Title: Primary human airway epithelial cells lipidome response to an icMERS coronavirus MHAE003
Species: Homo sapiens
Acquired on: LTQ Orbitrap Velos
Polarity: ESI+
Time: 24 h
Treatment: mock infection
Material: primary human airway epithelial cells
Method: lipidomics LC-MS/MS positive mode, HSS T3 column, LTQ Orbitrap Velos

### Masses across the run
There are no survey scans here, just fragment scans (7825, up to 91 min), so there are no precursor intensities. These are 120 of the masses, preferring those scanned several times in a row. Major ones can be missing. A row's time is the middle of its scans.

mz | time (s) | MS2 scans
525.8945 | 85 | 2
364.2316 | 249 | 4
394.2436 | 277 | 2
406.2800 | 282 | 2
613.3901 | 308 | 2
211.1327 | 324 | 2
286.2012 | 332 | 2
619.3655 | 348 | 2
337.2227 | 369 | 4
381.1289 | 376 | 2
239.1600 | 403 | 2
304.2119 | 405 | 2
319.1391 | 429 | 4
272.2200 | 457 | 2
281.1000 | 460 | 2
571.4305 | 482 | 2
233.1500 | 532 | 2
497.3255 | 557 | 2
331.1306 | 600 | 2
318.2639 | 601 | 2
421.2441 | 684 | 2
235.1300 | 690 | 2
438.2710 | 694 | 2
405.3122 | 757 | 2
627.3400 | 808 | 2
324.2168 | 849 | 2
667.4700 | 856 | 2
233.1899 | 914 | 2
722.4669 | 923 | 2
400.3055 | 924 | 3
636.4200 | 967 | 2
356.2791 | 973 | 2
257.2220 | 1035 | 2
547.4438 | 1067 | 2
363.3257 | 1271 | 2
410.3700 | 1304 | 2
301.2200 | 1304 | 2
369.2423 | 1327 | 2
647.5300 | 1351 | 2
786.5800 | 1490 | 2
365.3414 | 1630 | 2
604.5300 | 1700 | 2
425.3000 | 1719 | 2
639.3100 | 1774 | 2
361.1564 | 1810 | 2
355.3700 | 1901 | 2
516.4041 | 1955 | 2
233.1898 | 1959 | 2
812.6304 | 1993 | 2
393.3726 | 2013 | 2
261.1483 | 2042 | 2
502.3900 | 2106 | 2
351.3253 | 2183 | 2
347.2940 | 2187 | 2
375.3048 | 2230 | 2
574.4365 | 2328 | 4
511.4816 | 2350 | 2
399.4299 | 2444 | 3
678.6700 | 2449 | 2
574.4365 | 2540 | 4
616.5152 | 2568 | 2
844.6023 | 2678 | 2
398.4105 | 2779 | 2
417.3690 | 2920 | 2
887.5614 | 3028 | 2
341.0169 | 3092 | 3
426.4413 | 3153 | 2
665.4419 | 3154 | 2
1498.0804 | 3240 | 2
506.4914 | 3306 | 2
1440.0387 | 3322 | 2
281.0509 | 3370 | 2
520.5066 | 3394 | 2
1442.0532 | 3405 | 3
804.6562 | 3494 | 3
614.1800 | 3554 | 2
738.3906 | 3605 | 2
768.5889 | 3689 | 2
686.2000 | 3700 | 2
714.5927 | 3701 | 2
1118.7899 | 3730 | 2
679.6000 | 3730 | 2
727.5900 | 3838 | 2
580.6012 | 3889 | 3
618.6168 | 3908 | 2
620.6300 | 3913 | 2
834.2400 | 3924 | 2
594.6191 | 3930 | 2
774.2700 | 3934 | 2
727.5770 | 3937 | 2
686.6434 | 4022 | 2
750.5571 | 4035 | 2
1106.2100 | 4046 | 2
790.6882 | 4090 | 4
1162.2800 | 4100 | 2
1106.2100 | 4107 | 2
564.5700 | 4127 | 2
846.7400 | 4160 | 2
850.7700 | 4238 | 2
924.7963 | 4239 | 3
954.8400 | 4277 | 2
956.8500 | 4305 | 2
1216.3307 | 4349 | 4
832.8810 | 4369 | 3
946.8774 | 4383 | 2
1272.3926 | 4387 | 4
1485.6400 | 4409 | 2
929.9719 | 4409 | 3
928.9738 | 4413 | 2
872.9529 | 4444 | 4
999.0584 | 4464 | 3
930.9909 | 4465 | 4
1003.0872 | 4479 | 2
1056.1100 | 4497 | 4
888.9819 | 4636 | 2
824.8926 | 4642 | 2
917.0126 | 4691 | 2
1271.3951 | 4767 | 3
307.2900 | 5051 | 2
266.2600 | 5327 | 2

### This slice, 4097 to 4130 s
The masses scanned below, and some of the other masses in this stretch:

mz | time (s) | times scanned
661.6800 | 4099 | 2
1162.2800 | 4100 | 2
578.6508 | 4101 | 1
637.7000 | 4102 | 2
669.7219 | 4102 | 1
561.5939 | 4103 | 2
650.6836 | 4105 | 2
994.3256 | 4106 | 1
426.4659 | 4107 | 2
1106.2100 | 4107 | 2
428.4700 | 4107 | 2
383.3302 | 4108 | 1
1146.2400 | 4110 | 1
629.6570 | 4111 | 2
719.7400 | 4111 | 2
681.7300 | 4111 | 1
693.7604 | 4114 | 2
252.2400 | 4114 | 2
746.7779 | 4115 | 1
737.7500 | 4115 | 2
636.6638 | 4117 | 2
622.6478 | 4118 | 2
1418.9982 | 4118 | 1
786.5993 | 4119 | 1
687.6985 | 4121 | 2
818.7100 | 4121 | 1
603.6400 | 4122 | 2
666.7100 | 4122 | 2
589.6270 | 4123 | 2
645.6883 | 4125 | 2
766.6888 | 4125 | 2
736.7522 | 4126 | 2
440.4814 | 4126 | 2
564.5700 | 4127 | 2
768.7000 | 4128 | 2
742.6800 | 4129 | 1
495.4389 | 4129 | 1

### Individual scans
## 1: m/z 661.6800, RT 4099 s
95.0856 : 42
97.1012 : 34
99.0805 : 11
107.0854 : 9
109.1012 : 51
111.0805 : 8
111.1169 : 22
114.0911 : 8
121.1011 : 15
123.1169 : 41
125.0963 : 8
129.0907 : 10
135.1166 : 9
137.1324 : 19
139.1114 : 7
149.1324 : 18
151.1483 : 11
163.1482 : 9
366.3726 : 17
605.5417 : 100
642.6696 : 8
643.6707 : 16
Neutral losses: H2O to 643.6707. By mass alone: 163.1482 C12H19+, 151.1483 C11H19+, 149.1324 C11H17+, 137.1324 C10H17+, 135.1166 C10H15+, 123.1169 C9H15+, 121.1011 C9H13+, 111.1169 C8H15+, 109.1012 C8H13+, 107.0854 C8H11+, 97.1012 C7H13+, 95.0856 C7H11+.

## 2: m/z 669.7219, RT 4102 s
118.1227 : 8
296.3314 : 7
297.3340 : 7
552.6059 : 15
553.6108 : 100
Likely inorganic or metal-containing ion.

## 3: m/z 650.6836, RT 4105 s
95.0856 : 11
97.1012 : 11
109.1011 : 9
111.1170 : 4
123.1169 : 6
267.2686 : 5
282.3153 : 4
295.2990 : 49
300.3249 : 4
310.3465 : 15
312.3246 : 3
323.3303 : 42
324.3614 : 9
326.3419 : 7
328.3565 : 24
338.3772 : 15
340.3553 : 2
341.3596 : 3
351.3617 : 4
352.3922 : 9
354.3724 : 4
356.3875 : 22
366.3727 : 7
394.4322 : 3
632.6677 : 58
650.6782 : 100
Tentative composition C43H88NO2+. A better scan would help confirm this.
Assigned peaks: 95.0856 C7H11+ | 97.1012 C7H13+ | 109.1011 C8H13+ | 111.1170 C8H15+ | 123.1169 C9H15+ | 267.2686 C18H35O+ | 282.3153 C19H40N+ | 295.2990 C20H39O+ | 300.3249 C19H42NO+ | 310.3465 C21H44N+ | 312.3246 C20H42NO+ | 323.3303 C22H43O+ | 324.3614 C22H46N+ | 326.3419 C21H44NO+ | 328.3565 C21H46NO+ | 338.3772 C23H48N+ | 340.3553 C22H46NO+ | 351.3617 C24H47O+ | 352.3922 C24H50N+ | 354.3724 C23H48NO+ | 356.3875 C23H50NO+ | 366.3727 C24H48NO+ | 632.6677 C43H86NO+ (loss of H2O) | 650.6782 C43H88NO2+ precursor

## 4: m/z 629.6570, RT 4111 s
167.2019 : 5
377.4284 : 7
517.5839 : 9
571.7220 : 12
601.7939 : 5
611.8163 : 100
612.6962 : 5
Tentative composition C44H85O+. A better scan would help confirm this.

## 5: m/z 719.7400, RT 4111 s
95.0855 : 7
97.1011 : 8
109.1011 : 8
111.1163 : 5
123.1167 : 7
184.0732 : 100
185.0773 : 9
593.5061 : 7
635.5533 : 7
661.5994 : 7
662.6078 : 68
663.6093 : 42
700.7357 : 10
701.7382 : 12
By mass alone: 123.1167 C9H15+, 111.1163 C8H15+, 109.1011 C8H13+, 97.1011 C7H13+, 95.0855 C7H11+.

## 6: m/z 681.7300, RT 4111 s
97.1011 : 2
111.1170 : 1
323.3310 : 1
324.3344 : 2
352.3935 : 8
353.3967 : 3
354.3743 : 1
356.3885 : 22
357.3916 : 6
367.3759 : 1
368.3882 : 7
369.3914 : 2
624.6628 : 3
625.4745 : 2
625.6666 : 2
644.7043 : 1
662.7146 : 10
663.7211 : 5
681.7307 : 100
Neutral losses: H2O to 663.7211. By mass alone: 111.1170 C8H15+, 97.1011 C7H13+.

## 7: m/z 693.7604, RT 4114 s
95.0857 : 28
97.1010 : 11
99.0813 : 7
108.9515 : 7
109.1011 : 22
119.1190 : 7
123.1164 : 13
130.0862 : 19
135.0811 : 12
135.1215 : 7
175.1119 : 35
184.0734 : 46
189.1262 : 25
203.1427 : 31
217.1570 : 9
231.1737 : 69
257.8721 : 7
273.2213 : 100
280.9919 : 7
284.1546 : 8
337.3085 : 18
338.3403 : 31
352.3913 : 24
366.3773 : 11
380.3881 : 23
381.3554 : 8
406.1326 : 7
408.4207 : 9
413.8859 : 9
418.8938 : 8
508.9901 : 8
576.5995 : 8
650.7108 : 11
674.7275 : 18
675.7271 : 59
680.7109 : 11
By mass alone: 135.0811 C9H11O+, 123.1164 C9H15+, 109.1011 C8H13+, 99.0813 C6H11O+, 97.1010 C7H13+, 95.0857 C7H11+.

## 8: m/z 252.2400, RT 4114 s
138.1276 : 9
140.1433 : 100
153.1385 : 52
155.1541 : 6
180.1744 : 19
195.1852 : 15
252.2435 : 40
Likely formula C15H29N3 ([M+H]+, ion C15H30N3+).
Assigned peaks: 138.1276 C9H16N+ (loss of C6H14N2) | 140.1433 C9H18N+ (loss of C6H12N2) | 153.1385 C9H17N2+ (loss of C6H13N) | 155.1541 C9H19N2+ (loss of C6H11N) | 180.1744 C12H22N+ (loss of C3H8N2) | 195.1852 C12H23N2+ (loss of C3H7N) | 252.2435 C15H30N3+ precursor

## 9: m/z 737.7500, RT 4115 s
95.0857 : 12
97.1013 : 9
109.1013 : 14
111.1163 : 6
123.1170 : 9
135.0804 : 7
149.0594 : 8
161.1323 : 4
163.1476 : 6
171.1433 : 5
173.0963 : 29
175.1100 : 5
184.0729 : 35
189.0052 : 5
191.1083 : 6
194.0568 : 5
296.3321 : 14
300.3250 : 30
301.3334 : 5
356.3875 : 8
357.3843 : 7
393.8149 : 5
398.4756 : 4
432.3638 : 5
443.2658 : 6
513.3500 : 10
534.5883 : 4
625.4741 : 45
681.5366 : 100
By mass alone: 163.1476 C12H19+, 123.1170 C9H15+, 111.1163 C8H15+, 109.1013 C8H13+, 97.1013 C7H13+, 95.0857 C7H11+.

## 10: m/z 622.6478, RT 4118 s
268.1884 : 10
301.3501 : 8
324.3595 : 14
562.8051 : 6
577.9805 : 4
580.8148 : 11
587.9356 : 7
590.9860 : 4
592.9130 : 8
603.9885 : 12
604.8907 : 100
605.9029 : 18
Tentative composition C41H84NO2+.

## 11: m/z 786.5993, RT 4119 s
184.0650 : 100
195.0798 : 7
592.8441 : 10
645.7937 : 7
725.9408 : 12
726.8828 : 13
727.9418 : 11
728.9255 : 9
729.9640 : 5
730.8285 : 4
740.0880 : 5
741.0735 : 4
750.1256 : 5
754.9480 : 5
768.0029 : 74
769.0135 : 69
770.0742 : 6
Tentative composition C44H85NO8P+.

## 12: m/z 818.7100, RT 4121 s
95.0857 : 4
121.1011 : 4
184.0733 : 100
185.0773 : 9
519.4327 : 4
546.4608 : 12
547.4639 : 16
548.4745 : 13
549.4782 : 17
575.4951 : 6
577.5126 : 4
Tentatively the lipid SM 41:1;O2 (C46H93N2O6P, [M+NH4]+).
Assigned peaks: 95.0857 C7H11+ | 121.1011 C9H13+ | 184.0733 C5H15NO4P+ | 549.4782 C30H66N2O4P+

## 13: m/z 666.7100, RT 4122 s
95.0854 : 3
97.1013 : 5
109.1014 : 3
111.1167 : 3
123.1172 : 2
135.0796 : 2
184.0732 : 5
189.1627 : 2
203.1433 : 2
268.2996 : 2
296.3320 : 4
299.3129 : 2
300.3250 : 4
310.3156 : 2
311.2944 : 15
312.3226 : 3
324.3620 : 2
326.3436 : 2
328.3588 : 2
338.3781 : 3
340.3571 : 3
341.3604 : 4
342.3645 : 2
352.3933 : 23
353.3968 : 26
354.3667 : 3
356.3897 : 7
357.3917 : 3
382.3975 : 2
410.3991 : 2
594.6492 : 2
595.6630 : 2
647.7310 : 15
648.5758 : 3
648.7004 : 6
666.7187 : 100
Tentative composition C44H92NO2+. A better scan would help confirm this.
Assigned peaks: 95.0854 C7H11+ | 97.1013 C7H13+ | 109.1014 C8H13+ | 111.1167 C8H15+ | 123.1172 C9H15+ | 268.2996 C18H38N+ | 296.3320 C20H42N+ | 300.3250 C19H42NO+ | 311.2944 C20H39O2+ | 324.3620 C22H46N+ | 326.3436 C21H44NO+ | 328.3588 C21H46NO+ | 338.3781 C23H48N+ | 340.3571 C22H46NO+ | 352.3933 C24H50N+ | 356.3897 C23H50NO+ | 648.7004 C44H90NO+ (loss of H2O) | 666.7187 C44H92NO2+ precursor

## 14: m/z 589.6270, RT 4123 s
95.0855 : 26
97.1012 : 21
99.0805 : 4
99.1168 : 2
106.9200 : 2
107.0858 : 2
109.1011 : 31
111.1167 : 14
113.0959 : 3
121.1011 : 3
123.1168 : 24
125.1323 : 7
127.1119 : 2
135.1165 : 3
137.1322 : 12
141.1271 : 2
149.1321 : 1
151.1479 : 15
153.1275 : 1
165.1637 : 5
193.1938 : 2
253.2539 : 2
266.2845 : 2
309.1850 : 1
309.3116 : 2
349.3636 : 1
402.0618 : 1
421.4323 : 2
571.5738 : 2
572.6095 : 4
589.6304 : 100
Tentative composition C41H81O+.
Assigned peaks: 95.0855 C7H11+ | 97.1012 C7H13+ | 99.0805 C6H11O+ | 99.1168 C7H15+ | 107.0858 C8H11+ | 109.1011 C8H13+ | 111.1167 C8H15+ | 113.0959 C7H13O+ | 121.1011 C9H13+ | 123.1168 C9H15+ | 125.1323 C9H17+ | 127.1119 C8H15O+ | 135.1165 C10H15+ | 137.1322 C10H17+ | 141.1271 C9H17O+ | 149.1321 C11H17+ | 151.1479 C11H19+ | 153.1275 C10H17O+ | 165.1637 C12H21+ | 193.1938 C14H25+ | 253.2539 C17H33O+ | 589.6304 C41H81O+ precursor

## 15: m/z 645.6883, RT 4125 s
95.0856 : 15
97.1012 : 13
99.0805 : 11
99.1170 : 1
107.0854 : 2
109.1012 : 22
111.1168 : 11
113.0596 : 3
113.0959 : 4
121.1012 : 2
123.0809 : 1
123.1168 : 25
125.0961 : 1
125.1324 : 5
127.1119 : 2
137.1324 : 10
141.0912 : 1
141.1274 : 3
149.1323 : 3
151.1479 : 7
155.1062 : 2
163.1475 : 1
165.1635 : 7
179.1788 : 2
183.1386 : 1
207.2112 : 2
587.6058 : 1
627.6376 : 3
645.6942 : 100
Tentative composition C45H89O+.
Assigned peaks: 95.0856 C7H11+ | 97.1012 C7H13+ | 99.0805 C6H11O+ | 99.1170 C7H15+ | 107.0854 C8H11+ | 109.1012 C8H13+ | 111.1168 C8H15+ | 113.0959 C7H13O+ | 121.1012 C9H13+ | 123.1168 C9H15+ | 125.0961 C8H13O+ | 125.1324 C9H17+ | 127.1119 C8H15O+ | 137.1324 C10H17+ | 141.1274 C9H17O+ | 149.1323 C11H17+ | 151.1479 C11H19+ | 163.1475 C12H19+ | 165.1635 C12H21+ | 179.1788 C13H23+ | 207.2112 C15H27+ | 645.6942 C45H89O+ precursor

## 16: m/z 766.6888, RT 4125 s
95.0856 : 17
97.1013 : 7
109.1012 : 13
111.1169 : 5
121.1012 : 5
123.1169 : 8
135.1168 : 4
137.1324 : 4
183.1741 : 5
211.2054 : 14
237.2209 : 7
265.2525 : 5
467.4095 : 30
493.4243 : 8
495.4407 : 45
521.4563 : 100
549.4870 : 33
triacylglycerol; TG 44:1; C47H88O6; [M+NH4]+. Only the total of carbons and double bonds is known.
Assigned peaks: 95.0856 C7H11+ | 97.1013 C7H13+ | 109.1012 C8H13+ | 111.1169 C8H15+ | 121.1012 C9H13+ | 123.1169 C9H15+ | 135.1168 C10H15+ | 137.1324 C10H17+ | 183.1741 C12H23O+ | 211.2054 C14H27O+ | 237.2209 C16H29O+ | 265.2525 C18H33O+ | 467.4095 C29H55O4+ | 493.4243 C31H57O4+ | 495.4407 C31H59O4+ | 521.4563 C33H61O4+ | 549.4870 C35H65O4+

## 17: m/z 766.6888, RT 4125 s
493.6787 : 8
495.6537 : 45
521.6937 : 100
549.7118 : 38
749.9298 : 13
Composition C47H92NO6+; not identified further. A better scan would help confirm this.

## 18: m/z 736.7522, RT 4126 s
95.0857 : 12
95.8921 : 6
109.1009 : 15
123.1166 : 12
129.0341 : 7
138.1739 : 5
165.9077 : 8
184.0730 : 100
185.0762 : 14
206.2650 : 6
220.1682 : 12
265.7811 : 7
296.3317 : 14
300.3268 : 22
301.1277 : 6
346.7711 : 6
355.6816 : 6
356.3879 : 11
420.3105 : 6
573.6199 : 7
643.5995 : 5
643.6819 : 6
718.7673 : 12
By mass alone: 123.1166 C9H15+, 109.1009 C8H13+, 95.0857 C7H11+.

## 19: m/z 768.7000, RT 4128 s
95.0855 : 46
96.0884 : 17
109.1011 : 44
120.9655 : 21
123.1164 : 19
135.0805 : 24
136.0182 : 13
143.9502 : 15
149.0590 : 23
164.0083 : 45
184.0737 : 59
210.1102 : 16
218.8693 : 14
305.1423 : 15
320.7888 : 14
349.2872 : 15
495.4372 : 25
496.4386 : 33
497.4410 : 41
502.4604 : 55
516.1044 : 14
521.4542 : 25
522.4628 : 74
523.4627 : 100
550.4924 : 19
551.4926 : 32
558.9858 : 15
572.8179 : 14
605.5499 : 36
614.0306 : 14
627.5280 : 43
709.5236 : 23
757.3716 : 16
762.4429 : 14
By mass alone: 123.1164 C9H15+, 109.1011 C8H13+, 95.0855 C7H11+.

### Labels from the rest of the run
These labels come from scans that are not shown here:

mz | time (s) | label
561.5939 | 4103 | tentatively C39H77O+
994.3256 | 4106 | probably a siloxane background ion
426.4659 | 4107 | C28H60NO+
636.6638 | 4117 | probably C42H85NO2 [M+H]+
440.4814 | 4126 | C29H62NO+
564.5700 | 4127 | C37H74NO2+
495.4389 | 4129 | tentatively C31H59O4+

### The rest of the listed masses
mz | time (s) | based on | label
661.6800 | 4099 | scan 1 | unlabelled
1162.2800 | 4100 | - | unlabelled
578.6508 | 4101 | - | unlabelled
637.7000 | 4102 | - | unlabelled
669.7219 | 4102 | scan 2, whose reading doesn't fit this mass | unlabelled
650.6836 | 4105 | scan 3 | tentatively C43H88NO2+
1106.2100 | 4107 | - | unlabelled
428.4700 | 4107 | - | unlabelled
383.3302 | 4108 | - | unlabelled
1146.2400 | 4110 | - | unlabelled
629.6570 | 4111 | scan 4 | tentatively C44H85O+
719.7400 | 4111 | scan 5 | unlabelled
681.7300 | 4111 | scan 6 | unlabelled
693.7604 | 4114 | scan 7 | unlabelled
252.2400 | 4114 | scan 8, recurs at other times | probably C15H29N3 [M+H]+ (perhaps background, or a peak's tail)
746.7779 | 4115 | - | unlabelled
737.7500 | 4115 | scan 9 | unlabelled
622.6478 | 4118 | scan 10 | tentatively C41H84NO2+
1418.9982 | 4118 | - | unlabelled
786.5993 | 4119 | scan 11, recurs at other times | tentatively C44H85NO8P+ (perhaps background, or a peak's tail)
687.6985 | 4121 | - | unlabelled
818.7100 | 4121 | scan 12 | tentatively SM 41:1;O2, C46H93N2O6P [M+NH4]+
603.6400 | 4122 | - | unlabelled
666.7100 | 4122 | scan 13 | tentatively C44H92NO2+
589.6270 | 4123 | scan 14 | tentatively C41H81O+
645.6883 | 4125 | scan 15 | tentatively C45H89O+
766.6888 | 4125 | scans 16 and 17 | TG 44:1, C47H88O6 [M+NH4]+
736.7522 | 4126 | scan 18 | unlabelled
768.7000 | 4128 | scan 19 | unlabelled
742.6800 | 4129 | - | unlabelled